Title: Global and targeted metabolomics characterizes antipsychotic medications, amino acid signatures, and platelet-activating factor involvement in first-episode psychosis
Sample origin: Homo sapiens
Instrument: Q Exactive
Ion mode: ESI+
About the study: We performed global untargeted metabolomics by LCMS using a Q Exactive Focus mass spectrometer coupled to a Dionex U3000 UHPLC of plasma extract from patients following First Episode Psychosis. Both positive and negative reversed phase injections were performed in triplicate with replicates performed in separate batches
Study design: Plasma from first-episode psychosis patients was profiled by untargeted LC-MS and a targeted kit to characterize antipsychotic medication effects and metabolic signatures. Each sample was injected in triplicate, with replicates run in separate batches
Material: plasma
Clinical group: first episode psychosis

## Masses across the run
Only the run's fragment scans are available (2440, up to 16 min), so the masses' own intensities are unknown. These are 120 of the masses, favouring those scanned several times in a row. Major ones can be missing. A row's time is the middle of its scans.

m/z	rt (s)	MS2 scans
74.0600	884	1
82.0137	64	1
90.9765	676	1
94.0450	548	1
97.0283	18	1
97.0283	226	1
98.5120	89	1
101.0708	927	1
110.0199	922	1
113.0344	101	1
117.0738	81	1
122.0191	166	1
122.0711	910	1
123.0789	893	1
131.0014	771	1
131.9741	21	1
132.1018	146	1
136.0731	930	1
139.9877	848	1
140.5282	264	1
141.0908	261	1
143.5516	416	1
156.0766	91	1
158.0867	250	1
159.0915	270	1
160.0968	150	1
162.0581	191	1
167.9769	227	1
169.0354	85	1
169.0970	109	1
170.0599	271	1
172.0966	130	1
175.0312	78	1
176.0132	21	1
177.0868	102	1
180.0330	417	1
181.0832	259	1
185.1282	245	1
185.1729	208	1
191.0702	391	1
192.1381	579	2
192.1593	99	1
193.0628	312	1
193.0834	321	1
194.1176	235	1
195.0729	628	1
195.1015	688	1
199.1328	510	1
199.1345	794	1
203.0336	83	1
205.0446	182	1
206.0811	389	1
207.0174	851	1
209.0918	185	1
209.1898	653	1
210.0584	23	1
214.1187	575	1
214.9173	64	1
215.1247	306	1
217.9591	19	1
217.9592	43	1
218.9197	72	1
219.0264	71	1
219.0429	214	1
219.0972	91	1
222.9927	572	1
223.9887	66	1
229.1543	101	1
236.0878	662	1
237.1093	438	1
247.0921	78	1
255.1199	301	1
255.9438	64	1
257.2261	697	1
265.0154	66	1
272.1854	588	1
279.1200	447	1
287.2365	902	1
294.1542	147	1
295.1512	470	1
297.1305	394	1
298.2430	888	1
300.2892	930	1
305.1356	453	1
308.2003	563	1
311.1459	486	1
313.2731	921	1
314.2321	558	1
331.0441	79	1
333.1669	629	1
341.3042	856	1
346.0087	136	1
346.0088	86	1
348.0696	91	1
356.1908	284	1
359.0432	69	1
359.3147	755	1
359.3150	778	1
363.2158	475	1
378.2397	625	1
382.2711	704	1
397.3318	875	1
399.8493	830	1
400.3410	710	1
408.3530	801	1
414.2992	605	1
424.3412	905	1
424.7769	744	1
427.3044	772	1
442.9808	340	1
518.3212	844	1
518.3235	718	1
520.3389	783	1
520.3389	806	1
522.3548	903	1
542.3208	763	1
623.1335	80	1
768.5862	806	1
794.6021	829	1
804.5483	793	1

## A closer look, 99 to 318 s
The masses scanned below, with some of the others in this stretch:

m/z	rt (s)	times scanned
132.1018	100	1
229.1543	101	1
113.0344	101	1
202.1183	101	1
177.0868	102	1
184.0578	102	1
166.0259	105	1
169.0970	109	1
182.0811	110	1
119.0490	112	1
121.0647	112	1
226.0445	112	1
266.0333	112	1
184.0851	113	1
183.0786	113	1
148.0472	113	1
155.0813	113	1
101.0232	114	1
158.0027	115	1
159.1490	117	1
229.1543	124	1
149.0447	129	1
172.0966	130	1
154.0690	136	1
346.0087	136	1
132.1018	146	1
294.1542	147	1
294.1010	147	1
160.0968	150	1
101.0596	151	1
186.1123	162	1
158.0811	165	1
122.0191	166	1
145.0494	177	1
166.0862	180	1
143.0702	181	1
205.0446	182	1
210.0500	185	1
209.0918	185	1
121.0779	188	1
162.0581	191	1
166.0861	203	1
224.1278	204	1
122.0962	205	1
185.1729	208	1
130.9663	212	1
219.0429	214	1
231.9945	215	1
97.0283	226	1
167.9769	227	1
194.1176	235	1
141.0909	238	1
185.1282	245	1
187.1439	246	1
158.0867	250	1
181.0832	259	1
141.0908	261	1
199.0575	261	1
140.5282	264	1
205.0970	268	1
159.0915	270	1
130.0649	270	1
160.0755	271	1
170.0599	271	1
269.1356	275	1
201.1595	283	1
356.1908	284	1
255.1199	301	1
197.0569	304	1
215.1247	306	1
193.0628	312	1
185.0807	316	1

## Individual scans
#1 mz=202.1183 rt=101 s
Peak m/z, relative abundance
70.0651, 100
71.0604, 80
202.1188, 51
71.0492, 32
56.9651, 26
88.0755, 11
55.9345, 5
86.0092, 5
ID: Ion formula C8H16N3O3+; adduct and structure open. Confidence 0.98. Class: Carboxylic acids and derivatives. This scan alone may not settle the call.
Candidates for C8H15N3O3 [M+H]+, with the chance of each: 2-Oxo-5-(3,3-dimethylguanidine-1-yl)pentanoic acid, CN(C)C(N)=NCCCC(=O)C(=O)O 29%; 5-(3,3'-dimethylguanidino)-2-oxopentanoate, CN=C(NC)NCCCC(=O)C(=O)O 27%; none of these 44%
Annotated peaks: 202.1188 = C8H16N3O3+ precursor; 88.0755 = C4H10NO+; 71.0604 = C3H7N2+; 71.0492 = C4H7O+; 70.0651 = C4H8N+

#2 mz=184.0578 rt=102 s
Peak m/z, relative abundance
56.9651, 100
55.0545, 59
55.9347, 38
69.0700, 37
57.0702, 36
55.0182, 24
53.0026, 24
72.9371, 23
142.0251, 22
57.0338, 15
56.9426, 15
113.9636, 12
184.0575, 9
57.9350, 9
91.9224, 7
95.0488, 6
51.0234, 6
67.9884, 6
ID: Ion formula C6H11NNaO4+; adduct and structure open. This ion alone may not settle the call.

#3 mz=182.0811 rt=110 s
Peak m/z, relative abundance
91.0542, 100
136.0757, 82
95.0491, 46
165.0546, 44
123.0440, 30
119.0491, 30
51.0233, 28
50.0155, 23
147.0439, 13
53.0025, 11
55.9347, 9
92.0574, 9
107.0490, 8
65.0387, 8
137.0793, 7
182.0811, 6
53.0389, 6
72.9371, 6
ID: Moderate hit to Tyrosine, NC(Cc1ccc(O)cc1)C(=O)O; C9H11NO3 as [M+H]+. The formula is firmer than the structure.
Annotated peaks: 182.0811 = C9H12NO3+ precursor; 165.0546 = C9H9O3+ loss of NH3; 147.0439 = C9H7O2+ loss of H2O + NH3; 136.0757 = C8H10NO+ loss of CH2O2; 123.0440 = C7H7O2+ loss of C2H5NO; 119.0491 = C8H7O+ loss of CH5NO2; 107.0490 = C7H7O+ loss of C2H5NO2; 95.0491 = C6H7O+ loss of C3H5NO2; 91.0542 = C7H7+ loss of C2H5NO3; 65.0387 = C5H5+

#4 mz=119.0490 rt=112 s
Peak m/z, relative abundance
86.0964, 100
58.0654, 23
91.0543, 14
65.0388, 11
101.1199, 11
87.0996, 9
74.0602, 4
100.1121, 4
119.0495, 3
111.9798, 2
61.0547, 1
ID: Neutral losses: CO to 91.0543. Fragments with one fitting formula: 91.0543 C7H7+, 65.0388 C5H5+, 58.0654 C3H8N+. No confident formula. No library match.

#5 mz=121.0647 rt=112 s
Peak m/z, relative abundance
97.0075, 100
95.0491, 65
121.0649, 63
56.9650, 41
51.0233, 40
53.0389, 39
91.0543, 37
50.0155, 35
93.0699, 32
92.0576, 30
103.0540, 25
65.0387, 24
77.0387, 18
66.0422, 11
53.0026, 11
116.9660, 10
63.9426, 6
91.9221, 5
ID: Ion formula C8H9O+; adduct and structure open. Confidence 1.00.
Annotated peaks: 121.0649 = C8H9O+ precursor; 103.0540 = C8H7+ loss of H2O; 95.0491 = C6H7O+ loss of C2H2; 93.0699 = C7H9+ loss of CO; 91.0543 = C7H7+ loss of CH2O; 77.0387 = C6H5+ loss of C2H4O; 65.0387 = C5H5+ loss of C3H4O; 53.0389 = C4H5+ loss of C4H4O; 53.0026 = C3HO+ loss of C5H8; 51.0233 = C4H3+ loss of C4H6O; 50.0155 = C4H2+•

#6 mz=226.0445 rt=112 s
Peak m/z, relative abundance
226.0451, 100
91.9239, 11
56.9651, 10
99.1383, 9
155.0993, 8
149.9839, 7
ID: Elutes with scan 3, and together they fit one molecule, C9H11NO3, as [M+H]+ there and [M+2Na-H]+ here. Going by this scan only: Likely inorganic or metal-containing ion. Confidence 0.65.

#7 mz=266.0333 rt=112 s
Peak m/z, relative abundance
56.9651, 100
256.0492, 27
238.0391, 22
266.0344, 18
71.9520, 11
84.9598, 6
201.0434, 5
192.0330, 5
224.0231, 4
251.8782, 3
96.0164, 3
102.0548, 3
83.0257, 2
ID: Probably not a sample metabolite as such: calcium adduct ion, CaC10H12NO5+. Confidence 0.93.

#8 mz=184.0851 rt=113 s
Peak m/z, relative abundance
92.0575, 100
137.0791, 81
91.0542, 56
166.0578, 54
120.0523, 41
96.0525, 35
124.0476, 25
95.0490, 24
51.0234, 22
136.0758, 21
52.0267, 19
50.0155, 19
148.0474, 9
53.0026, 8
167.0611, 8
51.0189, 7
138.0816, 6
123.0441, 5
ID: Fragments with one fitting formula: 136.0758 C8H10NO+, 123.0441 C7H7O2+, 91.0542 C7H7+, 51.0234 C4H3+. Commonly read as 136.0758 (tyrosine immonium), 91.0542 (benzyl or tropylium), though other structures fit. No confident formula. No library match.

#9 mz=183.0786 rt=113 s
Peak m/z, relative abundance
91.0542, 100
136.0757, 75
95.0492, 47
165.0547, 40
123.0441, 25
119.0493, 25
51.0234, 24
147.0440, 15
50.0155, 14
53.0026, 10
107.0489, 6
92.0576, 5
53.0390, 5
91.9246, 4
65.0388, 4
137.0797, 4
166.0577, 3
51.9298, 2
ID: Fragments with one fitting formula: 107.0489 C7H7O+, 95.0492 C6H7O+, 91.0542 C7H7+, 51.0234 C4H3+. Commonly read as 91.0542 (benzyl or tropylium), though other structures fit. No confident formula. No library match.

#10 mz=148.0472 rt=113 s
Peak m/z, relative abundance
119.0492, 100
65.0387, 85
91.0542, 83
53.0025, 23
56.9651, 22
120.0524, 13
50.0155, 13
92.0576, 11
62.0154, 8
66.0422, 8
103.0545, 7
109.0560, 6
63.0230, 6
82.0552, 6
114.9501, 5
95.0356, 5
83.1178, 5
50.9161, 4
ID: Ion formula C9H7O2+; adduct and structure open. The selected precursor is its M+1 isotope peak. Confidence 0.98.

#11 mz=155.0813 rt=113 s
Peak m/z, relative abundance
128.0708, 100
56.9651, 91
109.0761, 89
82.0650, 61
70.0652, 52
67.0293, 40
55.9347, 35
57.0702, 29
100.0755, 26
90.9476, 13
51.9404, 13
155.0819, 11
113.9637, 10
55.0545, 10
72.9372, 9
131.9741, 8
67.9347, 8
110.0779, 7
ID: Tentatively 1-(cyanomethyl)pyrrolidine-2-carboxylic acid, N#CCN1CCCC1C(=O)O (C7H10N2O2, [M+H]+). Confidence 0.56.
Candidates for C7H10N2O2 [M+H]+, with the chance of each: 1-(cyanomethyl)pyrrolidine-2-carboxylic acid, N#CCN1CCCC1C(=O)O 56%; none of these 44%
Annotated peaks: 155.0819 = C7H11N2O2+ precursor; 128.0708 = C6H10NO2+ loss of HCN; 109.0761 = C6H9N2+ loss of CH2O2; 100.0755 = C5H10NO+ loss of C2HNO; 82.0650 = C5H8N+ loss of C2H3NO2; 70.0652 = C4H8N+ loss of C3H3NO2; 67.0293 = C3H3N2+ loss of C4H8O2; 57.0702 = C4H9+ loss of C3H2N2O2; 55.0545 = C4H7+

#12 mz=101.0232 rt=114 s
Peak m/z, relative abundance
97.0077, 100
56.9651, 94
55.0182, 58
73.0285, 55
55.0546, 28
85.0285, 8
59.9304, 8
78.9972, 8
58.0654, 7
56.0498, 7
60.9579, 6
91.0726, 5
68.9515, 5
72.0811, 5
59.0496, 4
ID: Ion formula C4H5O3+; adduct and structure open. Much of the strong signal is not assigned to this ion.

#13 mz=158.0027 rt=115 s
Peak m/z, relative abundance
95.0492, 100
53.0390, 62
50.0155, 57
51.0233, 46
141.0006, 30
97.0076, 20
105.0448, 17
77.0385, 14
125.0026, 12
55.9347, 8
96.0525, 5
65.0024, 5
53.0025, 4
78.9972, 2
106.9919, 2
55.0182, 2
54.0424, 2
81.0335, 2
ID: No confident formula. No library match.

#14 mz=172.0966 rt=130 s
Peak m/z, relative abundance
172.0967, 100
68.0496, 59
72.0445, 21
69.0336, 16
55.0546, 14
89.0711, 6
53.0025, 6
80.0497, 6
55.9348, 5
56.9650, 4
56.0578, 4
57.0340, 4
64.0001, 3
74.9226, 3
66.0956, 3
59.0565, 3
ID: Ion formula C8H14NO3+; adduct and structure open. Confidence 0.99.
Annotated peaks: 172.0967 = C8H14NO3+ precursor; 80.0497 = C5H6N+ loss of C3H8O3; 72.0445 = C3H6NO+; 69.0336 = C4H5O+; 68.0496 = C4H6N+; 57.0340 = C3H5O+; 55.0546 = C4H7+; 53.0025 = C3HO+

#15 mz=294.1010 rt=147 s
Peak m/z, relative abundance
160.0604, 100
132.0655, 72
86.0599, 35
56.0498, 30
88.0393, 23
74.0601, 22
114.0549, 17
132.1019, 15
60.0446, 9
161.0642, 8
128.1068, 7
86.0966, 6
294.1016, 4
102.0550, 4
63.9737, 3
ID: [M+H]+ of C10H16N2O8, probably EDTA, O=C(O)CN(CCN(CC(=O)O)CC(=O)O)CC(=O)O. The selected precursor is its M+1 isotope peak. Confidence 0.70.

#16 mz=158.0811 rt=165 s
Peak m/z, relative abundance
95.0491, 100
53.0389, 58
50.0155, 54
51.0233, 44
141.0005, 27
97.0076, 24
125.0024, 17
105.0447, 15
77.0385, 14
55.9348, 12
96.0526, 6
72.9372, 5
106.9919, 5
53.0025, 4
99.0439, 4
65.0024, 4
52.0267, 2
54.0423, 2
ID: Ion formula C7H12NO3+; adduct and structure open. Confidence 0.97.
Annotated peaks: 99.0439 = C5H7O2+ loss of C2H5NO; 95.0491 = C6H7O+ loss of CH5NO2; 77.0385 = C6H5+; 65.0024 = C4HO+; 53.0389 = C4H5+; 53.0025 = C3HO+; 51.0233 = C4H3+; 50.0155 = C4H2+•

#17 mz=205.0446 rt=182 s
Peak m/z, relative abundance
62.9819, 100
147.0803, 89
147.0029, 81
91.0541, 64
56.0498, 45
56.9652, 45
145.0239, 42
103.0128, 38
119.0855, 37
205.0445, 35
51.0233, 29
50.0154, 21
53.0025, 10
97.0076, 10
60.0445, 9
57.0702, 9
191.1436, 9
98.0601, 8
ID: Neutral losses: C2H4O2 to 145.0239. Fragments with one fitting formula: 91.0541 C7H7+, 60.0445 C2H6NO+, 51.0233 C4H3+. Commonly read as 91.0541 (benzyl or tropylium), though other structures fit. No confident formula. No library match.

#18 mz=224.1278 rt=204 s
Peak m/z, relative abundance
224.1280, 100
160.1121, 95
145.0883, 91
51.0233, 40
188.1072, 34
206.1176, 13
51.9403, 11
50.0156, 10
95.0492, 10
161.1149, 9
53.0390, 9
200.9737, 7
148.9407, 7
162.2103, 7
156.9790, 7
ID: Ion formula C12H18NO3+; adduct and structure open. Confidence 0.99.
Annotated peaks: 224.1280 = C12H18NO3+ precursor; 206.1176 = C12H16NO2+ loss of H2O; 188.1072 = C12H14NO+ loss of 2 H2O; 160.1121 = C11H14N+ loss of CH2O2 + H2O; 145.0883 = C10H11N+•; 95.0492 = C6H7O+; 53.0390 = C4H5+; 51.0233 = C4H3+; 50.0156 = C4H2+•

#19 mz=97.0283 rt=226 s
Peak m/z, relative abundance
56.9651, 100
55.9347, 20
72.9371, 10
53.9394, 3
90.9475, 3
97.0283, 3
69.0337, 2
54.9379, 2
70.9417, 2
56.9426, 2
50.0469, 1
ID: Likely inorganic or metal-containing ion. Confidence 0.80.

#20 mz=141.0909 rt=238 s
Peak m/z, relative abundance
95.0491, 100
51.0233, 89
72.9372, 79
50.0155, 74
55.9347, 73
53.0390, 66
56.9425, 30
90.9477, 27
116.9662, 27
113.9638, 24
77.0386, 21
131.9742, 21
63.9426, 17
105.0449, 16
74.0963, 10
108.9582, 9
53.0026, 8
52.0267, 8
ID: Ion formula C8H13O2+; adduct and structure open. Confidence 0.99.
Annotated peaks: 95.0491 = C6H7O+ loss of C2H6O; 77.0386 = C6H5+; 53.0390 = C4H5+ loss of C4H8O2; 53.0026 = C3HO+ loss of C5H12O; 51.0233 = C4H3+ loss of C4H10O2; 50.0155 = C4H2+•

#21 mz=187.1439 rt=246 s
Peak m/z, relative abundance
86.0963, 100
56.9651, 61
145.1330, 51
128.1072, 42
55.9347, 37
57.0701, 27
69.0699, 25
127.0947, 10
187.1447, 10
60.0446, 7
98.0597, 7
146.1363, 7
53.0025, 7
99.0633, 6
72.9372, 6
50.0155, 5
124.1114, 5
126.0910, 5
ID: Ion C9H19N2O2+, likely [M+H]+ of C9H18N2O2; structure open. Confidence 0.92.
Candidates for C9H18N2O2 [M+H]+, with the chance of each: N-(5-acetamidopentyl)acetamide, CC(=O)NCCCCCNC(C)=O 33%; none of these 67%
Annotated peaks: 187.1447 = C9H19N2O2+ precursor; 145.1330 = C7H17N2O+ loss of C2H2O; 128.1072 = C7H14NO+ loss of C2H5NO; 126.0910 = C7H12NO+ loss of C2H7NO; 124.1114 = C8H14N+ loss of CH5NO2; 98.0597 = C5H8NO+ loss of C4H11NO; 86.0963 = C5H12N+; 69.0699 = C5H9+; 60.0446 = C2H6NO+; 57.0701 = C4H9+; 53.0025 = C3HO+

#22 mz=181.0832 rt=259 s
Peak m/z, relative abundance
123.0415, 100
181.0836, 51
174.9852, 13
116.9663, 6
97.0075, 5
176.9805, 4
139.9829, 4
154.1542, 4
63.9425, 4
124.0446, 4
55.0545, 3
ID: Best ion formula, uncertain: C8H14NaO3+. Confidence 0.72.
Annotated peaks: 181.0836 = C8H14NaO3+ precursor; 123.0415 = C5H8NaO2+ loss of C3H6O

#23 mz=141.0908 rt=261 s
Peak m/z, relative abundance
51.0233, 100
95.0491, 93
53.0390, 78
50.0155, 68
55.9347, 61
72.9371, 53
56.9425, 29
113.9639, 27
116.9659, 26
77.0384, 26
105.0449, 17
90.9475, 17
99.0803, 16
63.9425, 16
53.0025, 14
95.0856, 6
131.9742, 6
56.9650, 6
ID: Ion formula C8H13O2+; adduct and structure open. Confidence 0.99.
Annotated peaks: 99.0803 = C6H11O+ loss of C2H2O; 95.0856 = C7H11+ loss of CH2O2; 95.0491 = C6H7O+ loss of C2H6O; 77.0384 = C6H5+; 53.0390 = C4H5+ loss of C4H8O2; 53.0025 = C3HO+ loss of C5H12O; 51.0233 = C4H3+ loss of C4H10O2; 50.0155 = C4H2+•

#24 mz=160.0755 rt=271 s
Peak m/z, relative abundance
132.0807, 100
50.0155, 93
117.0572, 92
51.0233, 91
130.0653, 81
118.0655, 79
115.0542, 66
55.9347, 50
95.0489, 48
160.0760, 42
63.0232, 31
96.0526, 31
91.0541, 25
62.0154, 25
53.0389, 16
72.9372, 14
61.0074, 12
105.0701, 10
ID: Ion C10H10NO+, likely [M+H]+ of C10H9NO; structure open. Confidence 0.92.
Candidates for C10H9NO [M+H]+, with the chance of each: Indole-3-acetaldehyde, O=CCc1c[nH]c2ccccc12 12%; none of these 88%
Annotated peaks: 160.0760 = C10H10NO+ precursor; 132.0807 = C9H10N+ loss of CO; 130.0653 = C9H8N+ loss of CH2O; 118.0655 = C8H8N+ loss of C2H2O; 117.0572 = C8H7N+•; 115.0542 = C9H7+ loss of CH3NO; 105.0701 = C8H9+ loss of C2HNO; 95.0489 = C6H7O+ loss of C4H3N; 91.0541 = C7H7+ loss of C3H3NO; 63.0232 = C5H3+ loss of C5H7NO; 53.0389 = C4H5+; 51.0233 = C4H3+; 50.0155 = C4H2+•

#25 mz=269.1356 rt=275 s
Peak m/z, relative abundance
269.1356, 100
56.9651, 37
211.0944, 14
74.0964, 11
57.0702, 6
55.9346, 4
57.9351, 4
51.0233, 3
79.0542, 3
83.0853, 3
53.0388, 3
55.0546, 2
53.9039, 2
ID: Fragments with one fitting formula: 83.0853 C6H11+, 79.0542 C6H7+, 74.0964 C4H12N+, 57.0702 C4H9+, 55.0546 C4H7+, 53.0388 C4H5+, 51.0233 C4H3+. No confident formula. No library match.

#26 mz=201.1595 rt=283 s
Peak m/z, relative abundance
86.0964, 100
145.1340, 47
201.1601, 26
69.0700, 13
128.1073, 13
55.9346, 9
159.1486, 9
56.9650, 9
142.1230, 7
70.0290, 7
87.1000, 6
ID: Level 3: C10H20N2O2 | [M+H]+ | CCC(=O)NCCCCCNC(C)=O or isomer.
Annotated peaks: 201.1601 = C10H21N2O2+ precursor; 159.1486 = C8H19N2O+ loss of C2H2O; 145.1340 = C7H17N2O+ loss of C3H4O; 142.1230 = C8H16NO+ loss of C2H5NO; 128.1073 = C7H14NO+ loss of C3H7NO; 86.0964 = C5H12N+; 69.0700 = C5H9+

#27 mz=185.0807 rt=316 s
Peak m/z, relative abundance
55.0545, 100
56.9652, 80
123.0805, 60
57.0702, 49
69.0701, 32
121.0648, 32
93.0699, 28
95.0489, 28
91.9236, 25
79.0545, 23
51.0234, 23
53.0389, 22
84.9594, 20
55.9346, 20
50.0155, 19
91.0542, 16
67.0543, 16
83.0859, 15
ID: Ion C9H13O4+, likely [M+H]+ of C9H12O4; structure open. Confidence 0.88.
Annotated peaks: 123.0805 = C8H11O+ loss of CH2O3; 121.0648 = C8H9O+ loss of CH2O2 + H2O; 95.0489 = C6H7O+ loss of C3H6O3; 93.0699 = C7H9+ loss of C2H4O4; 91.0542 = C7H7+ loss of C2H6O4; 83.0859 = C6H11+; 79.0545 = C6H7+; 69.0701 = C5H9+; 67.0543 = C5H7+; 57.0702 = C4H9+; 55.0545 = C4H7+; 53.0389 = C4H5+; 51.0234 = C4H3+; 50.0155 = C4H2+•

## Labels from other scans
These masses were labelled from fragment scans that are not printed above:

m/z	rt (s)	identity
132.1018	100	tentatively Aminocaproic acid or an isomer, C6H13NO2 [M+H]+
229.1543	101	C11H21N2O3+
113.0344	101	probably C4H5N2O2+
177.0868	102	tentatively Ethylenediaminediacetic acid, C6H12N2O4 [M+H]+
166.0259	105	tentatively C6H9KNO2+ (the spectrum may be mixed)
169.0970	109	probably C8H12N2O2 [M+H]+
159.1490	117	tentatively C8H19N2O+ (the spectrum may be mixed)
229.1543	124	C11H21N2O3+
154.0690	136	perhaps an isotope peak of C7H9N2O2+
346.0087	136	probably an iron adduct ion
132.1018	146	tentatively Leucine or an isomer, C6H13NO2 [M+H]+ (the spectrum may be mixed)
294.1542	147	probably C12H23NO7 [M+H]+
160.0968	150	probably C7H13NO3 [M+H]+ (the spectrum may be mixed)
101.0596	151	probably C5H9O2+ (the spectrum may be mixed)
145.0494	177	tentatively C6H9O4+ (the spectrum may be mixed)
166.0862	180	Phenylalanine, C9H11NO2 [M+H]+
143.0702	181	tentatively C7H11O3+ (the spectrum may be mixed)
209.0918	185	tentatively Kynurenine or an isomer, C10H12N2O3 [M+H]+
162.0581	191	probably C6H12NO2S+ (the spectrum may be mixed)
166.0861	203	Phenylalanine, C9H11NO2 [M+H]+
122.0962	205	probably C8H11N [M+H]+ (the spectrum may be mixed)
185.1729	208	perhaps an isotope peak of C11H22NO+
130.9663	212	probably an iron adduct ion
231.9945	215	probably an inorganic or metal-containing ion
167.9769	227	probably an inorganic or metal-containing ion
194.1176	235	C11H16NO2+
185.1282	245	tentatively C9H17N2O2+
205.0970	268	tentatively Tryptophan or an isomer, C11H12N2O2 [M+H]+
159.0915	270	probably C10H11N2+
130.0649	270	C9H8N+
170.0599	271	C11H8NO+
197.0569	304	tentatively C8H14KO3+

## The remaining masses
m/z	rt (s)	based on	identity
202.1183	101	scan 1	probably C8H16N3O3+
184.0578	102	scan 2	probably C6H11NNaO4+
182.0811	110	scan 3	tentatively Tyrosine or an isomer, C9H11NO3 [M+H]+
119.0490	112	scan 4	unknown
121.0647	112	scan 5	C8H9O+
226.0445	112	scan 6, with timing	probably [M+2Na-H]+ of the molecule that gives 182.0811 (tentatively Tyrosine or an isomer)
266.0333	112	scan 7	probably a calcium adduct ion
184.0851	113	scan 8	unknown
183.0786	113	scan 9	unknown
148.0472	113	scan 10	perhaps an isotope peak of C9H7O2+
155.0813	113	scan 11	tentatively 1-(cyanomethyl)pyrrolidine-2-carboxylic acid, C7H10N2O2 [M+H]+
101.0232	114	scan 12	probably C4H5O3+ (the spectrum may be mixed)
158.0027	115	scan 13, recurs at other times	unknown (perhaps background, or a peak's tail)
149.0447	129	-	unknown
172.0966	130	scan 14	C8H14NO3+
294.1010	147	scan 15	perhaps an isotope peak of C10H17N2O8+
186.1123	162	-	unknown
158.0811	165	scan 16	C7H12NO3+
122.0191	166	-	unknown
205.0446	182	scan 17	unknown
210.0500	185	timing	probably [M+2Na-H]+ of the molecule that gives 166.0862 (Phenylalanine)
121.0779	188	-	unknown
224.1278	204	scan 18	C12H18NO3+
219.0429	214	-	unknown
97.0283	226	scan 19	probably an inorganic or metal-containing ion
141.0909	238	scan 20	C8H13O2+
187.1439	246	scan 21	probably C9H18N2O2 [M+H]+
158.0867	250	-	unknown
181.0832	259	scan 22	tentatively C8H14NaO3+
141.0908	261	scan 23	C8H13O2+
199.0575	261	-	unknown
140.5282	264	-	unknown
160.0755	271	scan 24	probably C10H9NO [M+H]+
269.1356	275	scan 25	unknown
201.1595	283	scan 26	tentatively CCC(=O)NCCCCCNC(C)=O or an isomer, C10H20N2O2 [M+H]+
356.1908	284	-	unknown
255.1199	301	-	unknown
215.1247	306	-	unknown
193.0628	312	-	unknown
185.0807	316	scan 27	probably C9H12O4 [M+H]+

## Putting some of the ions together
- At 110 s, 2 masses probably come from one molecule, tentatively Tyrosine or an isomer (C9H11NO3): 182.0811 [M+H]+ and 226.0445 [M+2Na-H]+.
- At 180 s, 2 masses probably come from one molecule, Phenylalanine (C9H11NO2): 166.0862 [M+H]+ and 210.0500 [M+2Na-H]+.